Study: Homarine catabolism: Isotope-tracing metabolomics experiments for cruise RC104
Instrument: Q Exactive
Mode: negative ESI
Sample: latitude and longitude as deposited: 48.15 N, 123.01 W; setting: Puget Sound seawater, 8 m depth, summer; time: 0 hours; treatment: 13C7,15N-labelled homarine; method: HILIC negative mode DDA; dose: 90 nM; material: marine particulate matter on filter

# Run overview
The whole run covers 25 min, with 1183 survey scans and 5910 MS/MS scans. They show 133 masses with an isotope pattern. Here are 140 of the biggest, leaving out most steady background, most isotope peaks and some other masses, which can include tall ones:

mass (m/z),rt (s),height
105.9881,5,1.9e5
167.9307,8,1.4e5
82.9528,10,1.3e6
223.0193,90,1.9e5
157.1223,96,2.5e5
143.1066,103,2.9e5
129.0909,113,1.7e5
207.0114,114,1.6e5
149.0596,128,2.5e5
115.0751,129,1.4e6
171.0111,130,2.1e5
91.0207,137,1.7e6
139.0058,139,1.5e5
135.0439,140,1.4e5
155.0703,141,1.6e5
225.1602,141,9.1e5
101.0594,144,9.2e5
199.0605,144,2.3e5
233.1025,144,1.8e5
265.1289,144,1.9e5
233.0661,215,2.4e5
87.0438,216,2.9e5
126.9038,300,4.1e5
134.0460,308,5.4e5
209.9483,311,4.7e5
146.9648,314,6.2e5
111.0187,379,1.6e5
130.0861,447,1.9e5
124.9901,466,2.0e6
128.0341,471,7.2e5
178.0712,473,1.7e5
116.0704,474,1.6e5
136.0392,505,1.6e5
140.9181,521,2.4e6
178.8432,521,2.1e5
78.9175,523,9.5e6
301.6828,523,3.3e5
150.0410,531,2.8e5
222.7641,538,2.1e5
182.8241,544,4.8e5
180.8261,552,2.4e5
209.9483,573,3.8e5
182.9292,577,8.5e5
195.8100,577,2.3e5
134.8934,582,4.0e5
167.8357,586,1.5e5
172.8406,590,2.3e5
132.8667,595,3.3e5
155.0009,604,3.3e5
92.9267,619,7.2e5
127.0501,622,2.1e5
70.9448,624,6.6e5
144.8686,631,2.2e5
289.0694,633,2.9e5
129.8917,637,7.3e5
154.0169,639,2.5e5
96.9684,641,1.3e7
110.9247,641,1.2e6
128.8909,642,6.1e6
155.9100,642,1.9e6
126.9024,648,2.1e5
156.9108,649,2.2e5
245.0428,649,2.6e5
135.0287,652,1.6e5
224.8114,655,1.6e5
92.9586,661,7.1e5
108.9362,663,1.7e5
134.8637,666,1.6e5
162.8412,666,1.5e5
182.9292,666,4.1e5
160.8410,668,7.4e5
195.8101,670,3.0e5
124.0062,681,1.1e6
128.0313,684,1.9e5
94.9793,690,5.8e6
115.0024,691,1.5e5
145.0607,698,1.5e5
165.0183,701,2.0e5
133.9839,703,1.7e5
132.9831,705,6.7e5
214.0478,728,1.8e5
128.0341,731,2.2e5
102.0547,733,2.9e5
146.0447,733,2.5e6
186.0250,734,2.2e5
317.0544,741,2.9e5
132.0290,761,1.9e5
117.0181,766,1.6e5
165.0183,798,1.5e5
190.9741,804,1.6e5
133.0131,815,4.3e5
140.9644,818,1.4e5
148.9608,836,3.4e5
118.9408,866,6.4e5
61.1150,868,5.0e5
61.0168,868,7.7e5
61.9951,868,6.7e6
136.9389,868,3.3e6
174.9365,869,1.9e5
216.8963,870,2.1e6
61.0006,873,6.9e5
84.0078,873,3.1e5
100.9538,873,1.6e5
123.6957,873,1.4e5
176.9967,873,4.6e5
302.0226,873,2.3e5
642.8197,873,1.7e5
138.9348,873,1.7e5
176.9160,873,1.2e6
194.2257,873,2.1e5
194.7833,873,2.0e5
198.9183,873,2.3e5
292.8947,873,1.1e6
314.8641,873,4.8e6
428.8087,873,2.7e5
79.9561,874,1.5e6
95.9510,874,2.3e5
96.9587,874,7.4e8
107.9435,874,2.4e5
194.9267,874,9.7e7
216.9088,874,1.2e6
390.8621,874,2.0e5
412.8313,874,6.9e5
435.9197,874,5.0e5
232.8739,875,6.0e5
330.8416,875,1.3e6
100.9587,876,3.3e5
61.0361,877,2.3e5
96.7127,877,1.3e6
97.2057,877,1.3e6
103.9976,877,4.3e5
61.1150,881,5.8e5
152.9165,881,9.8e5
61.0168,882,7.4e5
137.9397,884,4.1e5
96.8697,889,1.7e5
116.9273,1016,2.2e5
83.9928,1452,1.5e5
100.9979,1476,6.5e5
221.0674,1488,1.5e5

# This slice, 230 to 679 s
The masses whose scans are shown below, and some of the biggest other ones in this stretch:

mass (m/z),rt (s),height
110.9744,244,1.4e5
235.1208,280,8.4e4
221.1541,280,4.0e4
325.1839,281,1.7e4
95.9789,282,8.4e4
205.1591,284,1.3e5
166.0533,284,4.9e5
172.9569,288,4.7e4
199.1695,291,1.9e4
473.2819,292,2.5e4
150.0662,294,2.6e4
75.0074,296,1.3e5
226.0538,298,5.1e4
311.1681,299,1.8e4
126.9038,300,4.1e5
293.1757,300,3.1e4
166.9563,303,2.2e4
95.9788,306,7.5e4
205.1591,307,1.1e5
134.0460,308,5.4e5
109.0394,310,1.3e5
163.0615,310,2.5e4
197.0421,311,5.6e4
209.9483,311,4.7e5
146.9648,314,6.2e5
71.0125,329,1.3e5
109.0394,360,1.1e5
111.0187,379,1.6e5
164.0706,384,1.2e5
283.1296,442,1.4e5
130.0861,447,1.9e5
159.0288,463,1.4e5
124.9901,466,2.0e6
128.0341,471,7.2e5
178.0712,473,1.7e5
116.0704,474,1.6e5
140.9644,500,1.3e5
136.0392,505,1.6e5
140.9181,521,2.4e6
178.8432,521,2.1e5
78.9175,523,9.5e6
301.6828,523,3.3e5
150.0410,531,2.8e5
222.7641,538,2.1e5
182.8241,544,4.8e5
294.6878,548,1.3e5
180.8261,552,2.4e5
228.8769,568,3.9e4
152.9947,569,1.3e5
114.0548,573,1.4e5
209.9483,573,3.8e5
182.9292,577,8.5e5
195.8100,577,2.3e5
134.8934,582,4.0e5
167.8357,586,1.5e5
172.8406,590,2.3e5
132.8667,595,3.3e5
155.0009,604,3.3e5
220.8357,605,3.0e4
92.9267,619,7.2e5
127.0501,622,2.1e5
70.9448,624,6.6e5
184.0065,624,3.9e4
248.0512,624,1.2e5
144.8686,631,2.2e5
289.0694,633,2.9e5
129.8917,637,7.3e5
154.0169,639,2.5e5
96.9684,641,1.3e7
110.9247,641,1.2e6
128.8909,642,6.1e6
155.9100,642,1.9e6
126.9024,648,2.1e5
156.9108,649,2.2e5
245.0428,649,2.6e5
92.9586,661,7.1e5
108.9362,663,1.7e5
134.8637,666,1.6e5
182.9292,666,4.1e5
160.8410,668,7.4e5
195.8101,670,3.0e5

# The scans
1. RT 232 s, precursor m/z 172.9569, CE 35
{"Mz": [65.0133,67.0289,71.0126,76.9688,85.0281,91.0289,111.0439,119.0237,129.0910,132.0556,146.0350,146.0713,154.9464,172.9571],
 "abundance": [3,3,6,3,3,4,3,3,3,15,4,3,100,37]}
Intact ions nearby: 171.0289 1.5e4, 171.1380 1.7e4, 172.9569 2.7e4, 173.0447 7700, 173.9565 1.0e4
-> Neutral losses: H2O to 154.9464. Candidate ion formulas, none certain: C7H3Cl2O-, score 0.12.

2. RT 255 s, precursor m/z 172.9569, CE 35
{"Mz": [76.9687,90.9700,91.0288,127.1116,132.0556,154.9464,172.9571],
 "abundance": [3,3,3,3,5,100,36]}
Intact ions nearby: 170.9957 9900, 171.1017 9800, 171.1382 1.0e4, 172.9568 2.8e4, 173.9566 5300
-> Neutral losses: H2O to 154.9464. Candidate ion formulas, none certain: C7H3Cl2O-, score 0.25.

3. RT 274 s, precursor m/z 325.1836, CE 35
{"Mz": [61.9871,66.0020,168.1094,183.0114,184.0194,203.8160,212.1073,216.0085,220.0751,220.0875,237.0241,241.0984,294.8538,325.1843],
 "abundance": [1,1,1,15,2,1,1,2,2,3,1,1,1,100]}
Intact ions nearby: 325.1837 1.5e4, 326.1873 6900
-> Composition C18H29O3S-; not identified further. A better scan would help confirm this.

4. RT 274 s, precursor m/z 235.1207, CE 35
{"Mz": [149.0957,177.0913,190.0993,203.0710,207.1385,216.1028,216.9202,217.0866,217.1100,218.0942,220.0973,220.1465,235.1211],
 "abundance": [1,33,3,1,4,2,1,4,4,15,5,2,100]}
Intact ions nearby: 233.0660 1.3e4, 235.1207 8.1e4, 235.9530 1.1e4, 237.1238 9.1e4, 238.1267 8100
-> Neutral losses: NH3 to 218.0942, H2O to 217.1100.

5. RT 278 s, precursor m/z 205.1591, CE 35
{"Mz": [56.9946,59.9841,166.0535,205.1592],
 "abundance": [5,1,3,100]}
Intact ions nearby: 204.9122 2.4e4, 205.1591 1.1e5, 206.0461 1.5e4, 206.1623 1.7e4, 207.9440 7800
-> Tentative composition C14H21O-. Possibly formed in the source.

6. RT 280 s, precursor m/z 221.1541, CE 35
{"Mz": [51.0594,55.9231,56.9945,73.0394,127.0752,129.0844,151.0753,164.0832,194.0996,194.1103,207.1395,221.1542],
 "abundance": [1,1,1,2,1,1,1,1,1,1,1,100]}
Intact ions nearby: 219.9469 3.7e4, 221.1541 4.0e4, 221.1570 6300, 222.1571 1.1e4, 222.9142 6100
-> Tentative composition C14H21O2-. A better scan would help confirm this.

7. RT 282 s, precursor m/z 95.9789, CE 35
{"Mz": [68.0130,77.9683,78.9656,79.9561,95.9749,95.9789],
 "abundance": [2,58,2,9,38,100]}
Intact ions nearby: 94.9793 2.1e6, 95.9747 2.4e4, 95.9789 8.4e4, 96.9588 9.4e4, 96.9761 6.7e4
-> Likely inorganic or metal-containing ion.

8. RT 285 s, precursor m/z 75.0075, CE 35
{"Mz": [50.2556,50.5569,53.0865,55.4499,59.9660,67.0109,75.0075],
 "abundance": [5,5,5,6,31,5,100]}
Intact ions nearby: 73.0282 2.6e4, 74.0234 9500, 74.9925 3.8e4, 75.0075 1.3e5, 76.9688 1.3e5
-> Likely inorganic or metal-containing ion. A better scan would help confirm this.

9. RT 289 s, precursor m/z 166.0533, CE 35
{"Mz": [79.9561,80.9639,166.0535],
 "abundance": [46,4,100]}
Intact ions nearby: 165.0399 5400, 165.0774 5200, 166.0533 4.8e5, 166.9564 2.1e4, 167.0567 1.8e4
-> Likely inorganic or metal-containing ion. A better scan would help confirm this.

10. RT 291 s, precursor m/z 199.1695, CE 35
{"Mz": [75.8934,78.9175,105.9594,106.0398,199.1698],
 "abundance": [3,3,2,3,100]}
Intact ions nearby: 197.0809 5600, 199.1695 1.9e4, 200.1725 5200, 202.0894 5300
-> Tentative composition C12H23O2-. A better scan would help confirm this.

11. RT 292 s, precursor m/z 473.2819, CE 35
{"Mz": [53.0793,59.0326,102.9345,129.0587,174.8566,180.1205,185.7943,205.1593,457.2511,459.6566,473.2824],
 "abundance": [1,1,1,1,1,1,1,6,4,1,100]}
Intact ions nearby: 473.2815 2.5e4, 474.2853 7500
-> Tentative composition C28H42O4P-.

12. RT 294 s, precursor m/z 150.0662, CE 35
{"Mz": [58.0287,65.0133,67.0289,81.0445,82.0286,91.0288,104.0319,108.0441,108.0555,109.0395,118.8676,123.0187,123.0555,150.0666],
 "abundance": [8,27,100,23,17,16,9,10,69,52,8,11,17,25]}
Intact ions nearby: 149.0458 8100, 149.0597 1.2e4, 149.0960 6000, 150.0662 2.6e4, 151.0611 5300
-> Neutral losses: HCN to 123.0555, C2H2O to 108.0555.

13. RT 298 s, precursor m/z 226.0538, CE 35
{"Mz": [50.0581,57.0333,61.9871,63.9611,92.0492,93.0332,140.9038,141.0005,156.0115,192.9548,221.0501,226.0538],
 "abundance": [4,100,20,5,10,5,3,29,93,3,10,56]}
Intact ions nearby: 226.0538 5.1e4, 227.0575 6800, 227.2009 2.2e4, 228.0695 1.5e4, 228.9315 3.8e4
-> Tentative composition C10H12NO3S-. The call may need more than this one scan.

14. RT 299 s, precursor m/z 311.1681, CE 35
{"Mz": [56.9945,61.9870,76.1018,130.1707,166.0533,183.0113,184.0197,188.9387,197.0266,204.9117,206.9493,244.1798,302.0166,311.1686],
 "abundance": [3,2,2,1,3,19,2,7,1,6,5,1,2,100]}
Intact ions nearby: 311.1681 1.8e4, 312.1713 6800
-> Ion C17H27O3S-, likely [M-H]- of C17H28O3S; structure open.

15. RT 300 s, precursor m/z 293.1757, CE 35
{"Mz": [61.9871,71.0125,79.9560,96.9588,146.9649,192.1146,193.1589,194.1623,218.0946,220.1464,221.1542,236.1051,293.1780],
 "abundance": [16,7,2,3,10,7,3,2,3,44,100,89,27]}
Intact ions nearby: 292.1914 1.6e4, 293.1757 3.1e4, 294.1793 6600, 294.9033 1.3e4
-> Composition C17H25O4-; not identified further. A better scan would help confirm this.

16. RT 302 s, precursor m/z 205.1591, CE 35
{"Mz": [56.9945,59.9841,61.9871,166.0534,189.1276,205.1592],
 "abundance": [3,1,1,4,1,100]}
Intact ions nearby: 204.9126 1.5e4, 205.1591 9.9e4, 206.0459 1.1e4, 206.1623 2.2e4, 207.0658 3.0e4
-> Tentative composition C14H21O-. A better scan would help confirm this.

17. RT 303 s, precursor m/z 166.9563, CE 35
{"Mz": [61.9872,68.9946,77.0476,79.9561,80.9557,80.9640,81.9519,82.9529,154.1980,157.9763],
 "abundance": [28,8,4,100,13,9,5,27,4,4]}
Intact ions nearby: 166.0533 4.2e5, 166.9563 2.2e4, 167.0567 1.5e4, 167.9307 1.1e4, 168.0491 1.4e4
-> Likely inorganic or metal-containing ion.

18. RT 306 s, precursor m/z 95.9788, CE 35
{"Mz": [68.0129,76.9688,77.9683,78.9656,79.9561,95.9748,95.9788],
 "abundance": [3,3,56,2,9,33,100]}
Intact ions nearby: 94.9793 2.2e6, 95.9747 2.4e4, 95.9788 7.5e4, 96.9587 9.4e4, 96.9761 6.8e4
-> Likely inorganic or metal-containing ion.

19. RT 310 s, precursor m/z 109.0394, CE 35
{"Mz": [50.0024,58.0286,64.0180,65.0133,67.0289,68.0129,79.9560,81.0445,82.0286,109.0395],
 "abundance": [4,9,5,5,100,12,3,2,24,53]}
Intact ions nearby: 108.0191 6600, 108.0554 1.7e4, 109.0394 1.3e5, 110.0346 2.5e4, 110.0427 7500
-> Neutral losses: HCN to 82.0286, C2H2O to 67.0289.

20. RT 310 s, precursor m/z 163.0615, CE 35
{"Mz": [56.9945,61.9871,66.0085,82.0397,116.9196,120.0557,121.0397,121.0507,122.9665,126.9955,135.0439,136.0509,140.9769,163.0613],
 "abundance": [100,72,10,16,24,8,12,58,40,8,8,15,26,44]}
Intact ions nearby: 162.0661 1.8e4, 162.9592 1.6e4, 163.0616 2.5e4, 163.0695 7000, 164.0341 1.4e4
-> Neutral losses: C2H2O to 121.0507. Fragments with one fitting formula: 121.0507 C4H9O4-. The spectrum may be mixed.

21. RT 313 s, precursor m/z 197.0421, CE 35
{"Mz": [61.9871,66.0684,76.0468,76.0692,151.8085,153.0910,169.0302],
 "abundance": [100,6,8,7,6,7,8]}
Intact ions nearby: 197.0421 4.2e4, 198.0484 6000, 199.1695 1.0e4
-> Likely inorganic or metal-containing ion. A better scan would help confirm this.

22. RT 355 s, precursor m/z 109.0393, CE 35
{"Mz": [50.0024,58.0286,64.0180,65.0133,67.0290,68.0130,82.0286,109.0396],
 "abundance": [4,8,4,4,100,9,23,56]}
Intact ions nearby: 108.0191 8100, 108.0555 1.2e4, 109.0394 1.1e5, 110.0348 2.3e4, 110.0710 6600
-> Neutral losses: HCN to 82.0286, C2H2O to 67.0290.

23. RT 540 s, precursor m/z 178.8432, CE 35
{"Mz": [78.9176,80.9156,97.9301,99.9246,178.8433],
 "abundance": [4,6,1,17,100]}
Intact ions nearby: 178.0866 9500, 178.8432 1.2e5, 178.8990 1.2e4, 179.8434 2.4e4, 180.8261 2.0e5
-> Likely inorganic or metal-containing ion.

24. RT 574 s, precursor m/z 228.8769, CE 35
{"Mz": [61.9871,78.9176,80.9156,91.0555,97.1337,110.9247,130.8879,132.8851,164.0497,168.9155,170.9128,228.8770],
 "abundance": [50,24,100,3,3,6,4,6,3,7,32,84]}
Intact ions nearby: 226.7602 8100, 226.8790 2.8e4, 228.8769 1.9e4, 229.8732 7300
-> Likely inorganic or metal-containing ion.

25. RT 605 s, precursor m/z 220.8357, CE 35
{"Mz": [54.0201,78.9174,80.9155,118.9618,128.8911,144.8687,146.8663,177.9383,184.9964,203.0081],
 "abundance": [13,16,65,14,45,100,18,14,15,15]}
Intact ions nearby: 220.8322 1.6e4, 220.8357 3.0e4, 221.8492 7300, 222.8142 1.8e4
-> Likely inorganic or metal-containing ion.

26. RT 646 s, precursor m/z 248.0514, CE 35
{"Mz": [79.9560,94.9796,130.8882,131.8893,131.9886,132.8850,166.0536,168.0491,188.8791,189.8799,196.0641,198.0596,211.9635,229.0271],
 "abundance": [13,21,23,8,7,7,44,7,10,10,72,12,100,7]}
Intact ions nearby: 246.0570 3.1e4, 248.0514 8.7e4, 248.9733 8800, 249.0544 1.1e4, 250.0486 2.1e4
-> Likely inorganic or metal-containing ion. A better scan would help confirm this.

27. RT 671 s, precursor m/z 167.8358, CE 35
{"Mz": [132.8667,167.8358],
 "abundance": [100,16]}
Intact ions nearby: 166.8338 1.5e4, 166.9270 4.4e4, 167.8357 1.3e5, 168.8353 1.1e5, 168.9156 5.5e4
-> Likely inorganic or metal-containing ion. A better scan would help confirm this.

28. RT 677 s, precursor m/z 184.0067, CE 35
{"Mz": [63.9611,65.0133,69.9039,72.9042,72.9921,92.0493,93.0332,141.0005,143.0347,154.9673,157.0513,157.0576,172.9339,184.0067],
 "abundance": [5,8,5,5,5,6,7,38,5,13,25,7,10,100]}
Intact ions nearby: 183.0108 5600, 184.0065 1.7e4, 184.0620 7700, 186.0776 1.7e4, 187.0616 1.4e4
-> Neutral losses: HNCO to 141.0005.

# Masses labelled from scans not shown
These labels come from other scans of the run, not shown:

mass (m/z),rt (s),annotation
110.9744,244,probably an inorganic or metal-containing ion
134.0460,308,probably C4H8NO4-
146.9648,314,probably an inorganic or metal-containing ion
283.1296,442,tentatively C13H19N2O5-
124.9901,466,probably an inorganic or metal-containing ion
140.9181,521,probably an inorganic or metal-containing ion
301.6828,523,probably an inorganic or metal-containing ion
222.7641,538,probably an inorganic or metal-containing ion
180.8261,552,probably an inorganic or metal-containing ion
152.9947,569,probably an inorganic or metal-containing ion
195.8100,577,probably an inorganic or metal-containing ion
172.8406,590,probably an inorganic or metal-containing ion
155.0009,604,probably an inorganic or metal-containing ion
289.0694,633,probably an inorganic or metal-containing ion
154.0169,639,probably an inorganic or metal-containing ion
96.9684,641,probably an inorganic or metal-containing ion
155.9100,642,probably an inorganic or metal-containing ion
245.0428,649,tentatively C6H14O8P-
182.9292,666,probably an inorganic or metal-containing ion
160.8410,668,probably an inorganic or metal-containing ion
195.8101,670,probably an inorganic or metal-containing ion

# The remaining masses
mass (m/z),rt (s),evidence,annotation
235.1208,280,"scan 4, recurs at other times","unassigned (perhaps background, or a peak's tail)"
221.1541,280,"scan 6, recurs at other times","tentatively C14H21O2- (perhaps background, or a peak's tail)"
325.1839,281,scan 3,probably C18H29O3S-
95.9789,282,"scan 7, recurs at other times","probably an inorganic or metal-containing ion (perhaps background, or a peak's tail)"
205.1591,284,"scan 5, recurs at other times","tentatively C14H21O- (perhaps background, or a peak's tail)"
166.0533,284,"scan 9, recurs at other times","probably an inorganic or metal-containing ion (perhaps background, or a peak's tail)"
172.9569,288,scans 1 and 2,unassigned
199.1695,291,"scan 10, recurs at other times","tentatively C12H23O2- (perhaps background, or a peak's tail)"
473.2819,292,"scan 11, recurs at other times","tentatively C28H42O4P- (perhaps background, or a peak's tail)"
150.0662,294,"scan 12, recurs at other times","unassigned (perhaps background, or a peak's tail)"
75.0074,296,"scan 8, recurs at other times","probably an inorganic or metal-containing ion (perhaps background, or a peak's tail)"
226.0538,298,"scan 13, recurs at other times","tentatively C10H12NO3S- (perhaps background, or a peak's tail)"
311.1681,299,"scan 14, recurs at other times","probably C17H28O3S [M-H]- (perhaps background, or a peak's tail)"
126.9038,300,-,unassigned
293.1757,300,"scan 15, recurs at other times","probably C17H25O4- (perhaps background, or a peak's tail)"
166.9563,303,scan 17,probably an inorganic or metal-containing ion
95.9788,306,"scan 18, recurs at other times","probably an inorganic or metal-containing ion (perhaps background, or a peak's tail)"
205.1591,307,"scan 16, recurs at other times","tentatively C14H21O- (perhaps background, or a peak's tail)"
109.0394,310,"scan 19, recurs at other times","unassigned (perhaps background, or a peak's tail)"
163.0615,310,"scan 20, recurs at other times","unassigned (perhaps background, or a peak's tail)"
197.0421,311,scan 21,probably an inorganic or metal-containing ion
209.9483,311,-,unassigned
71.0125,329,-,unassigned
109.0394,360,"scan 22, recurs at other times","unassigned (perhaps background, or a peak's tail)"
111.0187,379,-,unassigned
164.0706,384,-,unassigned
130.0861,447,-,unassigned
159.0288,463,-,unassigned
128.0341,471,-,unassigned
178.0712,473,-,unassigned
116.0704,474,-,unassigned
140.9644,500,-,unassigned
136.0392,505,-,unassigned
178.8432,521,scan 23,probably an inorganic or metal-containing ion
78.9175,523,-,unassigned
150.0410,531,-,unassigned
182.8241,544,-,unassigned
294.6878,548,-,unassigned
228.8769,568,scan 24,probably an inorganic or metal-containing ion
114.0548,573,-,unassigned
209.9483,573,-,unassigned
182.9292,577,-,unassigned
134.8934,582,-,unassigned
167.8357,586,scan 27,probably an inorganic or metal-containing ion
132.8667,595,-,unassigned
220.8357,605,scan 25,probably an inorganic or metal-containing ion
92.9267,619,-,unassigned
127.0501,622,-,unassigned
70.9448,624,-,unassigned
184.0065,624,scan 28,unassigned
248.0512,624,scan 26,probably an inorganic or metal-containing ion
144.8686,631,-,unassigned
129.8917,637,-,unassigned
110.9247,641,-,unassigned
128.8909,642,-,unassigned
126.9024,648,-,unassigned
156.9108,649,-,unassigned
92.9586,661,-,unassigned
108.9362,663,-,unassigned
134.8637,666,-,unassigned